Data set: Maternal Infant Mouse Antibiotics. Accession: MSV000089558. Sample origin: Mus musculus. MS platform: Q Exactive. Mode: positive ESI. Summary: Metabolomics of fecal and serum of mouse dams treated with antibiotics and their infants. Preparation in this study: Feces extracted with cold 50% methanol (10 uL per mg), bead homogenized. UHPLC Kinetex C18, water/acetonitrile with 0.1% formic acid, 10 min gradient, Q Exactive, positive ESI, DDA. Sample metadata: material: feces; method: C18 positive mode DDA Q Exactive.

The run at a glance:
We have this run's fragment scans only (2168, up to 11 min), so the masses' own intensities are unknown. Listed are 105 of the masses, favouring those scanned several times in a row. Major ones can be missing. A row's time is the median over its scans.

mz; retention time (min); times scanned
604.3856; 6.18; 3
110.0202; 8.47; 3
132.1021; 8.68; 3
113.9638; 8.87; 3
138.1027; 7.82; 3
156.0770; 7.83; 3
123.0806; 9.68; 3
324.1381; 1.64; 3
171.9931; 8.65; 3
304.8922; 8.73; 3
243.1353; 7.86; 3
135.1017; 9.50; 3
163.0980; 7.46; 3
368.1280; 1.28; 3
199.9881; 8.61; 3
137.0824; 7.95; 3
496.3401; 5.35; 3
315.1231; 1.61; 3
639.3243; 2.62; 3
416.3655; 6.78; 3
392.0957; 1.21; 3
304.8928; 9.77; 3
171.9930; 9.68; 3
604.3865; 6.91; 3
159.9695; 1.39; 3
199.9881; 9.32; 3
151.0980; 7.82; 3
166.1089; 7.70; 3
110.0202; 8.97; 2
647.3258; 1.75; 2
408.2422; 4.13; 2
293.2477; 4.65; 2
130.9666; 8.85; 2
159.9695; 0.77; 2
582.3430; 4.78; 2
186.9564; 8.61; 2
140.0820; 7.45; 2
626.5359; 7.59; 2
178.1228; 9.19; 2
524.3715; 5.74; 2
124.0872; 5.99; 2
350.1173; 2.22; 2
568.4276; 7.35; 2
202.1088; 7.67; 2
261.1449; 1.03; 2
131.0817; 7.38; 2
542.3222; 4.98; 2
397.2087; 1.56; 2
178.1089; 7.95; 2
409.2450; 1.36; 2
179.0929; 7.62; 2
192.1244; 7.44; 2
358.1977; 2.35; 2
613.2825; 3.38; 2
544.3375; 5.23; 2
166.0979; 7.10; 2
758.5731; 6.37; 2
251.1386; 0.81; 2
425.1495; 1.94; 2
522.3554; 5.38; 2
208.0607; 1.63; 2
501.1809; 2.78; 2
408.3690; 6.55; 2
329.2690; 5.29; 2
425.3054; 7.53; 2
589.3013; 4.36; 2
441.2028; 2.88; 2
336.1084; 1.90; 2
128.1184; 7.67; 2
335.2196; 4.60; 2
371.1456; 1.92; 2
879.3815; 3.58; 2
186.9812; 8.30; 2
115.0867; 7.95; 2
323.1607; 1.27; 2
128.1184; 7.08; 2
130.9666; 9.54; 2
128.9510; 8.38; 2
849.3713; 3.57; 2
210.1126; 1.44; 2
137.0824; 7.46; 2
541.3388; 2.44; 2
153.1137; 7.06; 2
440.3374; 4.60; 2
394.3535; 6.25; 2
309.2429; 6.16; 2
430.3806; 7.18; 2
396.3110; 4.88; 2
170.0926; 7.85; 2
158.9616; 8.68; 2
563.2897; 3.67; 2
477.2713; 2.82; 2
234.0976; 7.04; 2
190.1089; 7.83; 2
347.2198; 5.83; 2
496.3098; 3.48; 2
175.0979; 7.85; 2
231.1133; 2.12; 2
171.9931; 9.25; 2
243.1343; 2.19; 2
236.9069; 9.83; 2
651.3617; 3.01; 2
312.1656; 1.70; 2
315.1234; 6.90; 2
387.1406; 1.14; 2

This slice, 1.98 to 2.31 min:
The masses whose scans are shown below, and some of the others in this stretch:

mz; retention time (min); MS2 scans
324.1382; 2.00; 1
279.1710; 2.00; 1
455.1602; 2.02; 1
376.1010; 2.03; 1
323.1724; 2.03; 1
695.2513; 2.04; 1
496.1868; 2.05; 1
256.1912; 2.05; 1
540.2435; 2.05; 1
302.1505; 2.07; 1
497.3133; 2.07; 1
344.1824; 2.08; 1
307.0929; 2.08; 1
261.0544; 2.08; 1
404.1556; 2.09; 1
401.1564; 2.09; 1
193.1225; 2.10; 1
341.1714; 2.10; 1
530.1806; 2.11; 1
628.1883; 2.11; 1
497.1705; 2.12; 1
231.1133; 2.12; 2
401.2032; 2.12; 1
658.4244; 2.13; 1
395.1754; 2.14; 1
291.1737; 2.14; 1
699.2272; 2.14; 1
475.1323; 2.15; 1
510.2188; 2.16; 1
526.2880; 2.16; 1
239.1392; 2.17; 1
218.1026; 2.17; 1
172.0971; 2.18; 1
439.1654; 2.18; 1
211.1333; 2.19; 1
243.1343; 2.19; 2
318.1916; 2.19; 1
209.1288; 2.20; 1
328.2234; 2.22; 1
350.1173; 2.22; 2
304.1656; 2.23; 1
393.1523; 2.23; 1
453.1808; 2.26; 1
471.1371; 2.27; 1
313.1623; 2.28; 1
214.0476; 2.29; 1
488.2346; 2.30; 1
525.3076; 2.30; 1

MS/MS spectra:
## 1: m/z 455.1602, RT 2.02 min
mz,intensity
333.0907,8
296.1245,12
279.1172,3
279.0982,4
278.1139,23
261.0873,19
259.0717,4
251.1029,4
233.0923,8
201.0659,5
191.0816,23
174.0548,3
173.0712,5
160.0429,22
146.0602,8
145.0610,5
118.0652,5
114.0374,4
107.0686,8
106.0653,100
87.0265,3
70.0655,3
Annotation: C19H27N4O7S+; most likely C19H26N4O7S as [M+H]+. No structure assigned.
Peaks: 333.0907 = C16H17N2O4S+; 296.1245 = C13H18N3O5+; 278.1139 = C13H16N3O4+; 251.1029 = C12H15N2O4+; 233.0923 = C12H13N2O3+; 191.0816 = C10H11N2O2+; 173.0712 = C10H9N2O+; 160.0429 = C6H10NO2S+; 146.0602 = C9H8NO+; 145.0610 = C5H9N2O3+; 118.0652 = C8H8N+; 106.0653 = C7H8N+
Chance of each structure for C19H26N4O7S [M+H]+: CC1(C)SC(C(NC(=O)C(N)c2ccccc2)C(=O)NC(CO)C(=O)O)NC1C(=O)O (in silico) 0.18; none of these 0.82

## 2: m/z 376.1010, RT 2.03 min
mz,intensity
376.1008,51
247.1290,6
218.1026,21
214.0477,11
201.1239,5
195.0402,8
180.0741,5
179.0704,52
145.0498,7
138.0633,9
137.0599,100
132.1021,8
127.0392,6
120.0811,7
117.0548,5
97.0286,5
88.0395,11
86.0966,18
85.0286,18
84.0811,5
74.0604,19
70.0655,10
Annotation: Best ion formula, uncertain: C16H19NNaO8+. This ion alone may not settle the call.
Peaks: 376.1008 = C16H19NNaO8+ (precursor); 218.1026 = C9H16NO5+; 214.0477 = C10H9NNaO3+; 179.0704 = C10H11O3+; 145.0498 = C6H9O4+; 137.0599 = C8H9O2+; 132.1021 = C6H14NO2+; 127.0392 = C6H7O3+; 120.0811 = C8H10N+; 117.0548 = C5H9O3+; 97.0286 = C5H5O2+; 88.0395 = C3H6NO2+; 86.0966 = C5H12N+; 85.0286 = C4H5O2+; 84.0811 = C5H10N+; 74.0604 = C3H8NO+; 70.0655 = C4H8N+

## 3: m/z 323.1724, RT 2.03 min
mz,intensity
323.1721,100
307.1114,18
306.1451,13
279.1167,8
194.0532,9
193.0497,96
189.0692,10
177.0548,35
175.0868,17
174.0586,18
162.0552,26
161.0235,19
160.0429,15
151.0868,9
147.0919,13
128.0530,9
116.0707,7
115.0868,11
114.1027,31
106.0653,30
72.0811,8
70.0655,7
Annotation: Best ion formula, uncertain: C15H23N4O4+.
Peaks: 323.1721 = C15H23N4O4+ (precursor); 306.1451 = C15H20N3O4+ loss of NH3; 193.0497 = C10H9O4+; 177.0548 = C10H9O3+; 175.0868 = C10H11N2O+; 162.0552 = C9H8NO2+; 161.0235 = C9H5O3+; 151.0868 = C8H11N2O+; 147.0919 = C9H11N2+; 116.0707 = C5H10NO2+; 115.0868 = C5H11N2O+; 114.1027 = C5H12N3+; 106.0653 = C7H8N+; 72.0811 = C4H10N+; 70.0655 = C4H8N+

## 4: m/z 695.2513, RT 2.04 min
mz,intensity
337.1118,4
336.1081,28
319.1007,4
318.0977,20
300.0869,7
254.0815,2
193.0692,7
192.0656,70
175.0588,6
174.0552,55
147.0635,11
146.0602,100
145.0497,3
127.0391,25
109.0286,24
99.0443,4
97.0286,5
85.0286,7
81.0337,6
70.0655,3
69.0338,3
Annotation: Low-mass fragments fit 127.0391 C6H7O3+, 109.0286 C6H5O2+, 85.0286 C4H5O2+, 81.0337 C5H5O+. No formula scored well. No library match.

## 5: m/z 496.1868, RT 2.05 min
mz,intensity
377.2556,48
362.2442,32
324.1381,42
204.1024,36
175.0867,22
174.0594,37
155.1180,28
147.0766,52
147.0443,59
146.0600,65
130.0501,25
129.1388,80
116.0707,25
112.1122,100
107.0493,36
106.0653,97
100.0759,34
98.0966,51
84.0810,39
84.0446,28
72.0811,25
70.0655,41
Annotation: Best ion formula, uncertain: C21H30N5O7S+. This ion alone may not settle the call.
Peaks: 324.1381 = C15H22N3O3S+; 204.1024 = C12H14NO2+; 175.0867 = C10H11N2O+; 174.0594 = C7H12NO2S+; 155.1180 = C8H15N2O+; 147.0766 = C5H11N2O3+; 147.0443 = C9H7O2+; 146.0600 = C9H8NO+; 130.0501 = C5H8NO3+; 129.1388 = C7H17N2+; 116.0707 = C5H10NO2+; 112.1122 = C7H14N+; 107.0493 = C7H7O+; 106.0653 = C7H8N+; 100.0759 = C5H10NO+; 98.0966 = C6H12N+; 84.0810 = C5H10N+; 84.0446 = C4H6NO+; 72.0811 = C4H10N+; 70.0655 = C4H8N+

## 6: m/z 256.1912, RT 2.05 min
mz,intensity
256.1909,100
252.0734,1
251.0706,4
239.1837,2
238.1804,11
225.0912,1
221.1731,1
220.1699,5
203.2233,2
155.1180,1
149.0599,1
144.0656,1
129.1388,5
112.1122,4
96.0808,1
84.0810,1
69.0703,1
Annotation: Best ion formula, uncertain: C14H26NO3+.
Peaks: 256.1909 = C14H26NO3+ (precursor); 238.1804 = C14H24NO2+ loss of H2O; 220.1699 = C14H22NO+ loss of 2 H2O; 144.0656 = C6H10NO3+; 112.1122 = C7H14N+; 96.0808 = C6H10N+; 84.0810 = C5H10N+; 69.0703 = C5H9+

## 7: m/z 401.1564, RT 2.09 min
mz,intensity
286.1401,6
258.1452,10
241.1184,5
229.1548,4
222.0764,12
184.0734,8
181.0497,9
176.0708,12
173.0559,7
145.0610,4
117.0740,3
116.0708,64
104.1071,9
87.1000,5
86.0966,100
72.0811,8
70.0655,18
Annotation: Low-mass fragments fit 173.0559 C6H9N2O4+, 116.0708 C5H10NO2+, 104.1071 C5H14NO+, 86.0966 C5H12N+, 72.0811 C4H10N+, 70.0655 C4H8N+. Often a marker: 70.0655 (proline immonium); isomers are possible. Ranked ion formulas (unconfirmed): C17H25N2O9+ 0.14. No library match.

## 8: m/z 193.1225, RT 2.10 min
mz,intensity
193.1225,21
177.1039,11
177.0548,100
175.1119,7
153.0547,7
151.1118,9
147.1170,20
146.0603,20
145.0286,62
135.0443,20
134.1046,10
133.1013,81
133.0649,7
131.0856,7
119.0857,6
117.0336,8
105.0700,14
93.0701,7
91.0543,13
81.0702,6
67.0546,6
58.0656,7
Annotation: Ion formula C12H17O2+; adduct and structure open. Some main peaks are unassigned, so the spectrum may be mixed.

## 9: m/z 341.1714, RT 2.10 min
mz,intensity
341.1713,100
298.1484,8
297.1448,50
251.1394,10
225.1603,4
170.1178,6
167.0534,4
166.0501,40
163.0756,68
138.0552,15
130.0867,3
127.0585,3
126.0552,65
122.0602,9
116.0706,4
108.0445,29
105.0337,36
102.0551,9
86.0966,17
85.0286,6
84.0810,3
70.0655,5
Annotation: Best ion formula, uncertain: C16H25N2O6+.
Peaks: 341.1713 = C16H25N2O6+ (precursor); 297.1448 = C14H21N2O5+ loss of C2H4O; 251.1394 = C13H19N2O3+ loss of C3H6O3; 225.1603 = C12H21N2O2+; 170.1178 = C9H16NO2+; 166.0501 = C8H8NO3+; 163.0756 = C10H11O2+; 138.0552 = C7H8NO2+; 130.0867 = C6H12NO2+; 126.0552 = C6H8NO2+; 122.0602 = C7H8NO+; 116.0706 = C5H10NO2+; 108.0445 = C6H6NO+; 105.0337 = C7H5O+; 102.0551 = C4H8NO2+; 86.0966 = C5H12N+; 85.0286 = C4H5O2+; 84.0810 = C5H10N+; 70.0655 = C4H8N+

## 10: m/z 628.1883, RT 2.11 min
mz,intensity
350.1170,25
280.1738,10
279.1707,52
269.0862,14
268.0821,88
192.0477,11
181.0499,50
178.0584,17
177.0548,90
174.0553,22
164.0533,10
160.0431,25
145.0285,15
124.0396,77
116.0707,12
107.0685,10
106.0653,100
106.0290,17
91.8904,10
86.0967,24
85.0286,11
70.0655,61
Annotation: Best ion formula, uncertain: C27H34NO16+.
Peaks: 268.0821 = C12H14NO6+; 181.0499 = C9H9O4+; 177.0548 = C10H9O3+; 174.0553 = C10H8NO2+; 145.0285 = C9H5O2+; 85.0286 = C4H5O2+

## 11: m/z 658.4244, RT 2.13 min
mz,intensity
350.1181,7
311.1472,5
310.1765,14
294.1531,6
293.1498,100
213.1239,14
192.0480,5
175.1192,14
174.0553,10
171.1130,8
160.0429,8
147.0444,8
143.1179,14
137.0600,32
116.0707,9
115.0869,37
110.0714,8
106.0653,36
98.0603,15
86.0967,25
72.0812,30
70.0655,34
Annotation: C29H56N9O8+; most likely C29H55N9O8 as [M+H]+. No structure assigned. This scan alone may not settle the call.
Peaks: 311.1472 = C12H19N6O4+; 310.1765 = C15H24N3O4+; 293.1498 = C15H21N2O4+; 213.1239 = C10H17N2O3+; 175.1192 = C6H15N4O2+; 174.0553 = C10H8NO2+; 171.1130 = C8H15N2O2+; 147.0444 = C9H7O2+; 143.1179 = C7H15N2O+; 137.0600 = C8H9O2+; 116.0707 = C5H10NO2+; 115.0869 = C5H11N2O+; 110.0714 = C5H8N3+; 106.0653 = C7H8N+; 98.0603 = C5H8NO+; 86.0967 = C5H12N+; 72.0812 = C4H10N+; 70.0655 = C4H8N+

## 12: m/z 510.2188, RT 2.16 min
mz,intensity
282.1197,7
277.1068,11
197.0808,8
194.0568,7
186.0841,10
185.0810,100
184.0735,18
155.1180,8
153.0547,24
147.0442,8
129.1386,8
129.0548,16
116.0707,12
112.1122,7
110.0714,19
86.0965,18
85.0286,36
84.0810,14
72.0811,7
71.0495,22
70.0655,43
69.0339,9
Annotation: Low-mass fragments fit 155.1180 C8H15N2O+, 153.0547 C8H9O3+, 129.1386 C7H17N2+, 129.0548 C6H9O3+, 116.0707 C5H10NO2+, 112.1122 C7H14N+, 110.0714 C5H8N3+, 86.0965 C5H12N+, 85.0286 C4H5O2+, 84.0810 C5H10N+, 72.0811 C4H10N+, 71.0495 C4H7O+, 70.0655 C4H8N+, 69.0339 C4H5O+. Often a marker: 110.0714 (histidine immonium), 70.0655 (proline immonium); isomers are possible. No formula scored well. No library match.

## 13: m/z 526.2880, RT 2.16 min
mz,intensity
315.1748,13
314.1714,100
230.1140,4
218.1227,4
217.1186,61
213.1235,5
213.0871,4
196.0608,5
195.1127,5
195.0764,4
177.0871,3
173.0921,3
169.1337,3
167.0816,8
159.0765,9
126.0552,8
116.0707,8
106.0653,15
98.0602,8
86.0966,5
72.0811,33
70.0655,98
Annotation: Best ion formula, uncertain: C24H40N5O8+.
Peaks: 314.1714 = C14H24N3O5+; 230.1140 = C9H16N3O4+; 217.1186 = C9H17N2O4+; 213.1235 = C10H17N2O3+; 213.0871 = C9H13N2O4+; 196.0608 = C9H10NO4+; 195.1127 = C10H15N2O2+; 195.0764 = C9H11N2O3+; 167.0816 = C8H11N2O2+; 159.0765 = C6H11N2O3+; 126.0552 = C6H8NO2+; 116.0707 = C5H10NO2+; 106.0653 = C7H8N+; 98.0602 = C5H8NO+; 86.0966 = C5H12N+; 72.0811 = C4H10N+; 70.0655 = C4H8N+

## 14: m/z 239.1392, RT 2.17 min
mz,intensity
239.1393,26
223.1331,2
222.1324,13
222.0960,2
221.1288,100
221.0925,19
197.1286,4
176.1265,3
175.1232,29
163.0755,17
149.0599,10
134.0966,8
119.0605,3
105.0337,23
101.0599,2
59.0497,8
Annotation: Ion formula C12H19N2O3+; adduct and structure open.
Peaks: 239.1393 = C12H19N2O3+ (precursor); 221.1288 = C12H17N2O2+ loss of H2O; 175.1232 = C11H15N2+ loss of CH2O2 + H2O; 163.0755 = C10H11O2+ loss of C2H8N2O; 149.0599 = C9H9O2+ loss of C3H10N2O; 134.0966 = C9H12N+; 105.0337 = C7H5O+; 59.0497 = C3H7O+
Chance of each structure for C12H15NO3 [M+NH4]+: Carbofuran, CNC(=O)Oc1cccc2c1OC(C)(C)C2 0.16; none of these 0.84

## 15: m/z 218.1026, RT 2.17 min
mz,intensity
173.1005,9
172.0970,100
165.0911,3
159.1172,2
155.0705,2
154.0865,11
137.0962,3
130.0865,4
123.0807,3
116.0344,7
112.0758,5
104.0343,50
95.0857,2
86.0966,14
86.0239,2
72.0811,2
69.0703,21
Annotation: C9H16NO5+; most likely C9H15NO5 as [M+H]+. No structure assigned. Class: Carboxylic acids and derivatives.
Peaks: 172.0970 = C8H14NO3+ loss of CH2O2; 154.0865 = C8H12NO2+ loss of CH2O2 + H2O; 116.0344 = C4H6NO3+; 112.0758 = C6H10NO+; 104.0343 = C3H6NO3+; 86.0966 = C5H12N+; 69.0703 = C5H9+
Chance of each structure for C9H15NO5 [M+H]+: 2-[(2-carboxyacetyl)amino]-3-methylpentanoic acid, CCC(C)C(NC(=O)CC(=O)O)C(=O)O (in silico) 0.19; none of these 0.81

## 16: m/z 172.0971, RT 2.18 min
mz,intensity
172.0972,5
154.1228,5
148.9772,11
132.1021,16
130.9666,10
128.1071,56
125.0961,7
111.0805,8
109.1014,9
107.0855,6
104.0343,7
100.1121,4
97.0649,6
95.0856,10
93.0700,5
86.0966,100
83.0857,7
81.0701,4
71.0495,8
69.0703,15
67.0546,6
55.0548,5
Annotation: Ion formula C8H14NO3+; adduct and structure open. May be an in-source fragment.
Peaks: 172.0972 = C8H14NO3+ (precursor); 128.1071 = C7H14NO+ loss of CO2; 111.0805 = C7H11O+ loss of CH3NO2; 104.0343 = C3H6NO3+ loss of C5H8; 97.0649 = C6H9O+ loss of C2H5NO2; 95.0856 = C7H11+ loss of CH3NO3; 93.0700 = C7H9+ loss of CH5NO3; 86.0966 = C5H12N+ loss of C3H2O3; 83.0857 = C6H11+ loss of C2H3NO3; 71.0495 = C4H7O+; 69.0703 = C5H9+; 67.0546 = C5H7+; 55.0548 = C4H7+

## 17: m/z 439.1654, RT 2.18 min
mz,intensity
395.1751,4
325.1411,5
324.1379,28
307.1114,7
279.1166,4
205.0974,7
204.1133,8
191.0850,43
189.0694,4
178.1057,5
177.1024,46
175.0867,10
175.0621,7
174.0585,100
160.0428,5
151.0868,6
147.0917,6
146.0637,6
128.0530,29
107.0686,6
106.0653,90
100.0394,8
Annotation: C19H27N4O6S+; most likely C19H26N4O6S as [M+H]+. No structure assigned. Class: Carboxylic acids and derivatives. This scan alone may not settle the call.
Peaks: 324.1379 = C15H22N3O3S+; 307.1114 = C15H19N2O3S+; 205.0974 = C11H13N2O2+; 204.1133 = C11H14N3O+; 177.1024 = C10H13N2O+; 175.0867 = C10H11N2O+; 174.0585 = C7H12NO2S+; 160.0428 = C6H10NO2S+; 151.0868 = C8H11N2O+; 147.0917 = C9H11N2+; 146.0637 = C6H12NOS+; 128.0530 = C6H10NS+; 106.0653 = C7H8N+; 100.0394 = C4H6NO2+

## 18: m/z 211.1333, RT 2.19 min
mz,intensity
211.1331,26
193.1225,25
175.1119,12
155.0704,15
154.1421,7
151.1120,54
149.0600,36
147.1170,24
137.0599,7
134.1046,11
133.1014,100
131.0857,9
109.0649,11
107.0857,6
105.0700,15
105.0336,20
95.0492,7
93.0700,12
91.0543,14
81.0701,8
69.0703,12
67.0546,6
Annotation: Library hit: Jasmonic acid; C12H18O3; [M+H]+; CCC=CCC1C(=O)CCC1CC(=O)O. Class: Fatty Acyls.
Peaks: 211.1331 = C12H19O3+ (precursor); 193.1225 = C12H17O2+ loss of H2O; 175.1119 = C12H15O+ loss of 2 H2O; 155.0704 = C8H11O3+ loss of C4H8; 151.1120 = C10H15O+ loss of C2H4O2; 147.1170 = C11H15+ loss of CH2O2 + H2O; 137.0599 = C8H9O2+ loss of C4H10O; 133.1014 = C10H13+ loss of C2H6O3; 131.0857 = C10H11+; 109.0649 = C7H9O+; 107.0857 = C8H11+; 105.0700 = C8H9+; 95.0492 = C6H7O+; 93.0700 = C7H9+; 91.0543 = C7H7+; 81.0701 = C6H9+; 69.0703 = C5H9+; 67.0546 = C5H7+

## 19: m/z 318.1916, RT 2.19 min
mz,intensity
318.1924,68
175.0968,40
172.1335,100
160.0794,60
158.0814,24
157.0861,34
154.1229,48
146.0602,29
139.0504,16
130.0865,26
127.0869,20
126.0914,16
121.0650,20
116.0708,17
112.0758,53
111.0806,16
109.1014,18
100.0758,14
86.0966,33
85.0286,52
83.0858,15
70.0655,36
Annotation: [M+H]+ of CAR 8:1;O2, C15H27NO6 (rule-based lipid annotation).
Peaks: 318.1924 = C15H28NO6+ (precursor); 175.0968 = C8H15O4+; 172.1335 = C9H18NO2+; 158.0814 = C7H12NO3+; 157.0861 = C8H13O3+; 154.1229 = C9H16NO+; 146.0602 = C9H8NO+; 130.0865 = C6H12NO2+; 126.0914 = C7H12NO+; 121.0650 = C8H9O+; 116.0708 = C5H10NO2+; 112.0758 = C6H10NO+; 111.0806 = C7H11O+; 109.1014 = C8H13+; 100.0758 = C5H10NO+; 86.0966 = C5H12N+; 85.0286 = C4H5O2+; 83.0858 = C6H11+; 70.0655 = C4H8N+

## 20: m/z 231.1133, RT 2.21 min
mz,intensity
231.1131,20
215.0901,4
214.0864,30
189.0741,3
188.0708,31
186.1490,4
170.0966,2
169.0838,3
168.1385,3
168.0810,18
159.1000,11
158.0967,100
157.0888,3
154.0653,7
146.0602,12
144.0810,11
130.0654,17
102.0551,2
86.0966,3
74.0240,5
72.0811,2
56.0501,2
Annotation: [M+H]+, C13H14N2O2, CC1NC(C(=O)O)Cc2c1[nH]c1ccccc21, Tetrahydroharman-3-carboxylic acid [level 2].
Peaks: 231.1131 = C13H15N2O2+ (precursor); 214.0864 = C13H12NO2+ loss of NH3; 188.0708 = C11H10NO2+ loss of C2H5N; 170.0966 = C12H12N+ loss of CH3NO2; 168.0810 = C12H10N+ loss of CH5NO2; 158.0967 = C11H12N+ loss of C2H3NO2; 154.0653 = C11H8N+ loss of C2H7NO2; 146.0602 = C9H8NO+ loss of C4H7NO; 144.0810 = C10H10N+ loss of C3H5NO2; 130.0654 = C9H8N+ indolylmethyl (quinolinium); 102.0551 = C4H8NO2+; 74.0240 = C2H4NO2+; 56.0501 = C3H6N+

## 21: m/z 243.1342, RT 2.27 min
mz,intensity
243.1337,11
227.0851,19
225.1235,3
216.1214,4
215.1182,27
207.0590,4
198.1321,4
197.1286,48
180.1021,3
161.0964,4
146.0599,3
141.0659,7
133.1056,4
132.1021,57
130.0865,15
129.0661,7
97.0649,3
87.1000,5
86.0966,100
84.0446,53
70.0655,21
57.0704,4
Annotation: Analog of Pyroglutamylvaline (CC(C)C(NC(=O)C1CCC(=O)N1)C(=O)O); mass difference +14.0157, +CH2. (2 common, 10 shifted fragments) Likely C11H18N2O4, observed as [M+H]+. The formula is firmer than the structure.
Peaks: 243.1337 = C11H19N2O4+ (precursor); 225.1235 = C11H17N2O3+ loss of H2O; 197.1286 = C10H17N2O2+ loss of CH2O2; 132.1021 = C6H14NO2+; 130.0865 = C6H12NO2+; 129.0661 = C5H9N2O2+; 86.0966 = C5H12N+; 84.0446 = C4H6NO+; 70.0655 = C4H8N+

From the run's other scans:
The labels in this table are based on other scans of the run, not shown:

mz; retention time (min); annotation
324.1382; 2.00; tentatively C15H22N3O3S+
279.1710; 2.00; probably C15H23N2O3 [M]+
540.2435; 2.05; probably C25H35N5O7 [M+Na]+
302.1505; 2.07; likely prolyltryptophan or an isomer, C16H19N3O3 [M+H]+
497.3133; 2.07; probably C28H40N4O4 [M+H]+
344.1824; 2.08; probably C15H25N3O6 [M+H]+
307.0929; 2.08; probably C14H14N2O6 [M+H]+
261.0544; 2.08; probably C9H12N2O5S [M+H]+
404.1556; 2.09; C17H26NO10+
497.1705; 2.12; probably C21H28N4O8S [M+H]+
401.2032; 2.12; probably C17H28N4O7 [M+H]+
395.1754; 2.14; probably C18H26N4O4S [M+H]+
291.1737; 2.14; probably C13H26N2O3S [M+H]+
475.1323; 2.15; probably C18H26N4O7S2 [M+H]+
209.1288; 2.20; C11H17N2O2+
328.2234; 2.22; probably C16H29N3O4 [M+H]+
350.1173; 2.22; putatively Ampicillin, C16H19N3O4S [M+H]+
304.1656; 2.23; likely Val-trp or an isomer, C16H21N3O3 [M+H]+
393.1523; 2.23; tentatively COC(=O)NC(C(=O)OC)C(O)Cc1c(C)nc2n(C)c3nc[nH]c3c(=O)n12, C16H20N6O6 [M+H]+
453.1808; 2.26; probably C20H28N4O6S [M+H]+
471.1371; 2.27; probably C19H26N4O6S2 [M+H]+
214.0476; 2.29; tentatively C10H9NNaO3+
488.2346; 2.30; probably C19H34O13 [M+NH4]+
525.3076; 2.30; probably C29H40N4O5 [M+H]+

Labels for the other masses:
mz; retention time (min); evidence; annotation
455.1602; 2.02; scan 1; probably C19H26N4O7S [M+H]+
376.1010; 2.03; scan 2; tentatively C16H19NNaO8+
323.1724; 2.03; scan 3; tentatively C15H23N4O4+
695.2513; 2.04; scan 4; unknown
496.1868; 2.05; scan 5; tentatively C21H30N5O7S+
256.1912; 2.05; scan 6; tentatively C14H26NO3+
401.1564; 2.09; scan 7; unknown
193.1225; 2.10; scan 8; probably C12H17O2+ (the spectrum may be mixed)
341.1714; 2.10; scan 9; tentatively C16H25N2O6+
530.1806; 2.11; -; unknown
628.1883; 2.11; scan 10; tentatively C27H34NO16+
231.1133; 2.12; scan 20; putatively Tetrahydroharman-3-carboxylic acid, C13H14N2O2 [M+H]+
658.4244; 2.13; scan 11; probably C29H55N9O8 [M+H]+
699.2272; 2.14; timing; probably [2M+H]+ of the molecule that gives 350.1173 (putatively Ampicillin)
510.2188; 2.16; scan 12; unknown
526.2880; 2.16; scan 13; tentatively C24H40N5O8+
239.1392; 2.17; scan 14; C12H19N2O3+
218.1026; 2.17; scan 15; probably C9H15NO5 [M+H]+
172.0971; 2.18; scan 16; C8H14NO3+
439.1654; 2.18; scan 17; probably C19H26N4O6S [M+H]+
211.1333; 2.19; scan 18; putatively Jasmonic acid, C12H18O3 [M+H]+
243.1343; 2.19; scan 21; probably C11H18N2O4 [M+H]+
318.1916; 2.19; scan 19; CAR 8:1;O2, C15H27NO6 [M+H]+
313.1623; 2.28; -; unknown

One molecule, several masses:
- At 2.22 min, 2 masses probably come from one molecule, putatively Ampicillin (C16H19N3O4S): 350.1173 [M+H]+ and 699.2272 [2M+H]+.